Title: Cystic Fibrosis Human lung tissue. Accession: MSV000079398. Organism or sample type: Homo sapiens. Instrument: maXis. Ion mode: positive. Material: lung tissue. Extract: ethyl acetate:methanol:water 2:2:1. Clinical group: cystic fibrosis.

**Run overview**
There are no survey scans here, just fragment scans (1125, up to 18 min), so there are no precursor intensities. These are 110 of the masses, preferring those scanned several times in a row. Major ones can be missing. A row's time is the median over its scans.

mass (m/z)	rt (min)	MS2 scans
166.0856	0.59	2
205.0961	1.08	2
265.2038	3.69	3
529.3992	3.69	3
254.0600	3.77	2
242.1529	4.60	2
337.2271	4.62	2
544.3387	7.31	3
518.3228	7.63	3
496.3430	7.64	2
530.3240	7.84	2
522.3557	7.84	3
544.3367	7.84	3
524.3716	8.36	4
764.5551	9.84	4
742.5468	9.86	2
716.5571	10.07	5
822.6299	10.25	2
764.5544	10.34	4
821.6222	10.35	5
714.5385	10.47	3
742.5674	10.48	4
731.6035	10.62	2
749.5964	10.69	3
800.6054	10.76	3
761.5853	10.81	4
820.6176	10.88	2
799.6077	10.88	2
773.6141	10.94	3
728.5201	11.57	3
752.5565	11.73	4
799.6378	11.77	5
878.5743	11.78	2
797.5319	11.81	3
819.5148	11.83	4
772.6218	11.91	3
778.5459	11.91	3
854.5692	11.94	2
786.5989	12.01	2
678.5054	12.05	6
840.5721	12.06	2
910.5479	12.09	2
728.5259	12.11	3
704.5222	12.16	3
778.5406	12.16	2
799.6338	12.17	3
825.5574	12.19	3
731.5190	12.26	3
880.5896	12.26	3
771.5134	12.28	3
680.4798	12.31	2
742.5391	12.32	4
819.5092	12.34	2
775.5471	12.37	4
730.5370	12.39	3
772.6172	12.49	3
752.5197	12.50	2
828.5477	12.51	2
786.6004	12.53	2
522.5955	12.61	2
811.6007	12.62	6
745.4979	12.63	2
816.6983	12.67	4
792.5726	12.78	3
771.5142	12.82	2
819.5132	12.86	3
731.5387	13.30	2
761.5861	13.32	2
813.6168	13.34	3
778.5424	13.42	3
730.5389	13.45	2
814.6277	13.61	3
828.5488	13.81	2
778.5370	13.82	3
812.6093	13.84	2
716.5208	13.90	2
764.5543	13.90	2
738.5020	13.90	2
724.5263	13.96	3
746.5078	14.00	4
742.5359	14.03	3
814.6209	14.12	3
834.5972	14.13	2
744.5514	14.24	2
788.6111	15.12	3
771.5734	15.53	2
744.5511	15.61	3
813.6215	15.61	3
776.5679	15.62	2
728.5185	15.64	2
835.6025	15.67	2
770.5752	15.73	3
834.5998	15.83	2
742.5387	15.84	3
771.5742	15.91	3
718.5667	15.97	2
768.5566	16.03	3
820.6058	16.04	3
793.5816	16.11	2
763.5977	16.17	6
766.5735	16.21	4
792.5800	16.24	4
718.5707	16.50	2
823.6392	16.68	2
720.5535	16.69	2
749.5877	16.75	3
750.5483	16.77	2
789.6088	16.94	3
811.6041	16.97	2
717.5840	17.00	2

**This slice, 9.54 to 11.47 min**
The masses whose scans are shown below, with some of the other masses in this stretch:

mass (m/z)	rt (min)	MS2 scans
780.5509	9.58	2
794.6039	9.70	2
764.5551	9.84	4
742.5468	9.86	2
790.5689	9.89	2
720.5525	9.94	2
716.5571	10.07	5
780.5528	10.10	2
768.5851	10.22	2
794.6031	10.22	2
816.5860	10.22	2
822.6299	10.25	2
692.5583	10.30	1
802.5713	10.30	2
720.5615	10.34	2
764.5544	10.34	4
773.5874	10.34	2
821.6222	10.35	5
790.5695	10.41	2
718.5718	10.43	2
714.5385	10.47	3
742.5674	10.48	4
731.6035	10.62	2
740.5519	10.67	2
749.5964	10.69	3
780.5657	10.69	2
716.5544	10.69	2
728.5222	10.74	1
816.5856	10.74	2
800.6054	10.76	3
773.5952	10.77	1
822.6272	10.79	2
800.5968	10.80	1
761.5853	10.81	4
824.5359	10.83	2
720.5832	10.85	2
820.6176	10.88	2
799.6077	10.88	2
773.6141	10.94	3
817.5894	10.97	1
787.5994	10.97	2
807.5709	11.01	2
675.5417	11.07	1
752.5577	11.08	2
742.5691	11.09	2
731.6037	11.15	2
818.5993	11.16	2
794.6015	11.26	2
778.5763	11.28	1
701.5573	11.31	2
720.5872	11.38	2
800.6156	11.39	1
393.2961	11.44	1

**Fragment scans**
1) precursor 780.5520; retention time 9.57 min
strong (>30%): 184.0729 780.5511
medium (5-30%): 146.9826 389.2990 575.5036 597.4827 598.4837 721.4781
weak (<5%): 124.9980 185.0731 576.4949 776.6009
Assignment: Ion formula probably C42H80NNaO8P+. Class: Glycerophospholipids.

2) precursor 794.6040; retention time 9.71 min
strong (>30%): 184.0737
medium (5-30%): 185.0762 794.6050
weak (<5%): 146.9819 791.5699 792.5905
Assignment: Ion formula probably C46H85NO7P+.

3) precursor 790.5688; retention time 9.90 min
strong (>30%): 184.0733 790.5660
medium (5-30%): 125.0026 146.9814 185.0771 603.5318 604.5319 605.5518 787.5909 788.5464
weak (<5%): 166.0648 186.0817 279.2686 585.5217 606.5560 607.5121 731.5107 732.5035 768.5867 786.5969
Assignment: Ion formula probably C44H82NNaO7P+. Class: Glycerophospholipids.

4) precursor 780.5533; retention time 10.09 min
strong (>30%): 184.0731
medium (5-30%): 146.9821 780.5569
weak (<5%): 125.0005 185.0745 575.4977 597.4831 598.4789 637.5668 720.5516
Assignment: Ion formula probably C42H80NNaO8P+. Class: Glycerophospholipids.

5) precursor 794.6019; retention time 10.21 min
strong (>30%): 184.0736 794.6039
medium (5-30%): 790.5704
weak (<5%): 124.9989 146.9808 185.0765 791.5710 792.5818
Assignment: Ion formula probably C46H85NO7P+. Class: Glycerophospholipids.

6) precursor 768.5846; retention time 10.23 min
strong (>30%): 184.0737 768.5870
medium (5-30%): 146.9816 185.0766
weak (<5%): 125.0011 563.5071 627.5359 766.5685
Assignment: Composition C44H83NO7P+; not identified further. Class: Glycerophospholipids.

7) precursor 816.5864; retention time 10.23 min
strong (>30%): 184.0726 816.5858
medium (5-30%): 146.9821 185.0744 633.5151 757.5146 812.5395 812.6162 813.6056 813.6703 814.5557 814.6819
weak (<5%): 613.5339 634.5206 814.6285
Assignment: Ion formula probably C46H84NNaO7P+. Class: Glycerophospholipids. A better scan would help confirm this.

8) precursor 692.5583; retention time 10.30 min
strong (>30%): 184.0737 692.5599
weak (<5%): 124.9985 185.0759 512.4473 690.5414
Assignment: Level 3: PC O-30:0 | C38H78NO7P | [M+H]+.

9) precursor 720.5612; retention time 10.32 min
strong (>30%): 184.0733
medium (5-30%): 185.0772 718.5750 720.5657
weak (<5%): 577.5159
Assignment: Lipid PC 31:0 (C39H78NO8P, [M+H]+); chains and positions are not fixed.

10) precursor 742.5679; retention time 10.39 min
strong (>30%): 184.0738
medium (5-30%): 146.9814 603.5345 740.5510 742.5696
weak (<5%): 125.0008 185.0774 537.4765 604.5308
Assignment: Ion C42H81NO7P+, likely [M+H]+ of C42H80NO7P; structure open. Class: Glycerophospholipids. A better scan would help confirm this.

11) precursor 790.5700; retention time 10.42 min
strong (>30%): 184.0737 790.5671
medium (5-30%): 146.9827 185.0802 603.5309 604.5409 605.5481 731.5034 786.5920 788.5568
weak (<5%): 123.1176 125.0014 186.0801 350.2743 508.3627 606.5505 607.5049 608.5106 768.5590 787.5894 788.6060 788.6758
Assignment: A weak lead: PC O-38:7, C46H80NO7P, [M+H]+. A better scan would help confirm this.

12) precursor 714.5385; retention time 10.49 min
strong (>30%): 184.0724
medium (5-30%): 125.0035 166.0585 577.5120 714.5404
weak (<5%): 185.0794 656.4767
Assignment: [M+H]+ of PC O-32:3, C40H76NO7P (rule-based lipid annotation).

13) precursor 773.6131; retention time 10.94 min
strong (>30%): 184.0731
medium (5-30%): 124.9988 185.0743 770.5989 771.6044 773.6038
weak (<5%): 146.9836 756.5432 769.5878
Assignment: A weak lead: SM 38:2;O3, C43H85N2O7P, [M+H]+. A better scan would help confirm this.

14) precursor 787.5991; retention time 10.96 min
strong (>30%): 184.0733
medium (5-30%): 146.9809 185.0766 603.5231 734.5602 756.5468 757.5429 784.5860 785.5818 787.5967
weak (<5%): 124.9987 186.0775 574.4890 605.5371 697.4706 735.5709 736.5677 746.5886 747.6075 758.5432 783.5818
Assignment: Ion formula probably C44H85NO8P+. The selected precursor is its M+1 isotope peak.

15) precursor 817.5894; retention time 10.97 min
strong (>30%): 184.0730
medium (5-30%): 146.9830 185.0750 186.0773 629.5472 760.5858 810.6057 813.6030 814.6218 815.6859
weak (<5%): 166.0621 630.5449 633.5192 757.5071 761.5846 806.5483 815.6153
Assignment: Ion formula probably C46H84NNaO7P+. The selected precursor is its M+1 isotope peak.

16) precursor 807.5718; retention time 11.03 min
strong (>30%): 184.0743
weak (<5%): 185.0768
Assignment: A weak lead: PC 38:6, C46H80NO8P, [M+H]+. The selected precursor is its M+1 isotope peak.

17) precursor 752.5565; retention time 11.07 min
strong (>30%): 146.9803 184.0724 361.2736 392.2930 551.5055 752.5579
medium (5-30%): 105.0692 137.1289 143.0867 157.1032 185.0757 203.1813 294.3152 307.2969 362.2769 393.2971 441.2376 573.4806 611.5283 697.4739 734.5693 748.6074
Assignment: Ion formula probably C43H79NO7P+.

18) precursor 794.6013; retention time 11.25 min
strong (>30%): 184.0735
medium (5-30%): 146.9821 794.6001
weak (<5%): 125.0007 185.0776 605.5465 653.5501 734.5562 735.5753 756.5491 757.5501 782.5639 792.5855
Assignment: Ion C46H85NO7P+, likely [M+H]+ of C46H84NO7P; structure open. A better scan would help confirm this.

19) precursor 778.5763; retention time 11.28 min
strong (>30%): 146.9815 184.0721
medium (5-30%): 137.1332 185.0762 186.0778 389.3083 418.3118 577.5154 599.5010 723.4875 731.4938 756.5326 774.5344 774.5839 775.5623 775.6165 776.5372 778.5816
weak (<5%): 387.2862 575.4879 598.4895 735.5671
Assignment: Ion formula probably C43H82NNaO7P+. A better scan would help confirm this.

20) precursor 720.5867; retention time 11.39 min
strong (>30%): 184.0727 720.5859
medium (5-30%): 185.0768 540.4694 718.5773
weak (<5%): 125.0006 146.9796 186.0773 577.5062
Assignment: Probably PC O-32:0, C40H82NO7P, as [M+H]+. A better scan would help confirm this.

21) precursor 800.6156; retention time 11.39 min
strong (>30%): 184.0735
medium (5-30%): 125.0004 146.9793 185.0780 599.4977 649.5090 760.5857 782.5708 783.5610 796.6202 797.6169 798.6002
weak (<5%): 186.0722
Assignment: Ion C45H87NO8P+, likely [M+H]+ of C45H86NO8P; structure open. Class: Glycerophospholipids. A better scan would help confirm this.

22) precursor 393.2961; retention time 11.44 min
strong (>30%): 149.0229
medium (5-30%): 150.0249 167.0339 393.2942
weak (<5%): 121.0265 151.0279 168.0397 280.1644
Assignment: Ion C22H42NaO4+, likely [M+Na]+ of C22H42O4; structure open.

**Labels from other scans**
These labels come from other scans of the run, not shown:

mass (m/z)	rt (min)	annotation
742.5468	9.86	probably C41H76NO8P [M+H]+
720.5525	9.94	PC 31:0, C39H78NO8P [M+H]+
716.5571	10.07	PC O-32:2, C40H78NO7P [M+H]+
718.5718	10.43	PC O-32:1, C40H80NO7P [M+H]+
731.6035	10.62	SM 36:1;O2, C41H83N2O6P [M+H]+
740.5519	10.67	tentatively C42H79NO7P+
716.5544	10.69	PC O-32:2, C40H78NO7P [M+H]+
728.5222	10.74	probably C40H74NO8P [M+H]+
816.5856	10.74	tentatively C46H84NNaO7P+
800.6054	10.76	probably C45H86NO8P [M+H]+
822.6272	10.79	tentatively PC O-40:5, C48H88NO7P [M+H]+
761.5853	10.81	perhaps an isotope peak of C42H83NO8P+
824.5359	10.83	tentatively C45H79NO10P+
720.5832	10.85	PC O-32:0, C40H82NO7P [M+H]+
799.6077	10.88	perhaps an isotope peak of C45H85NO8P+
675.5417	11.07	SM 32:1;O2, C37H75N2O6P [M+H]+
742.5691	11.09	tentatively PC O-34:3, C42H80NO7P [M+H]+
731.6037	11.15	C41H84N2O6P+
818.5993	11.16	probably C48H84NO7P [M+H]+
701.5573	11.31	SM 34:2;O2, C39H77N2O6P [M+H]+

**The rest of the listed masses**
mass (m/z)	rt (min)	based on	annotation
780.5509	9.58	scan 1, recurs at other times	tentatively C42H80NNaO8P+ (perhaps background, or a peak's tail)
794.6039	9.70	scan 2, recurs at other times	tentatively C46H85NO7P+ (perhaps background, or a peak's tail)
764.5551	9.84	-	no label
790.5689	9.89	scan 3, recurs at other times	tentatively C44H82NNaO7P+ (perhaps background, or a peak's tail)
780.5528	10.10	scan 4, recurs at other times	tentatively C42H80NNaO8P+ (perhaps background, or a peak's tail)
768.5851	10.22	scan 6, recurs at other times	C44H83NO7P+ (perhaps background, or a peak's tail)
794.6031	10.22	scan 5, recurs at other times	tentatively C46H85NO7P+ (perhaps background, or a peak's tail)
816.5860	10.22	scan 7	tentatively C46H84NNaO7P+
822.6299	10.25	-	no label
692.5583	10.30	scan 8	PC O-30:0, C38H78NO7P [M+H]+
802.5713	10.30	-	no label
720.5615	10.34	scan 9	PC 31:0, C39H78NO8P [M+H]+
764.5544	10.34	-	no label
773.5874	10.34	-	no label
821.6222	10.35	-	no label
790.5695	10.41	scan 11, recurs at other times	tentatively PC O-38:7, C46H80NO7P [M+H]+ (perhaps background, or a peak's tail)
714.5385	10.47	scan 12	PC O-32:3, C40H76NO7P [M+H]+
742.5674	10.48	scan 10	probably C42H80NO7P [M+H]+
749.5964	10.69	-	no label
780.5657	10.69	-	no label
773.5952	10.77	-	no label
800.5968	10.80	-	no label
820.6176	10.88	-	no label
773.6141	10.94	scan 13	tentatively SM 38:2;O3, C43H85N2O7P [M+H]+
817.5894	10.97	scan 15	perhaps an isotope peak of C46H84NNaO7P+
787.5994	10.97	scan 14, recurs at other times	perhaps an isotope peak of C44H85NO8P+ (perhaps background, or a peak's tail)
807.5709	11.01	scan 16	perhaps an isotope peak of C46H81NO8P+
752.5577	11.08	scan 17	tentatively C43H79NO7P+
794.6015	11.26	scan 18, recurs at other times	probably C46H84NO7P [M+H]+ (perhaps background, or a peak's tail)
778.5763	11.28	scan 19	tentatively C43H82NNaO7P+
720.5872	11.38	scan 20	likely PC O-32:0, C40H82NO7P [M+H]+
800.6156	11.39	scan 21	probably C45H86NO8P [M+H]+
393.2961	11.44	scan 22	probably C22H42O4 [M+Na]+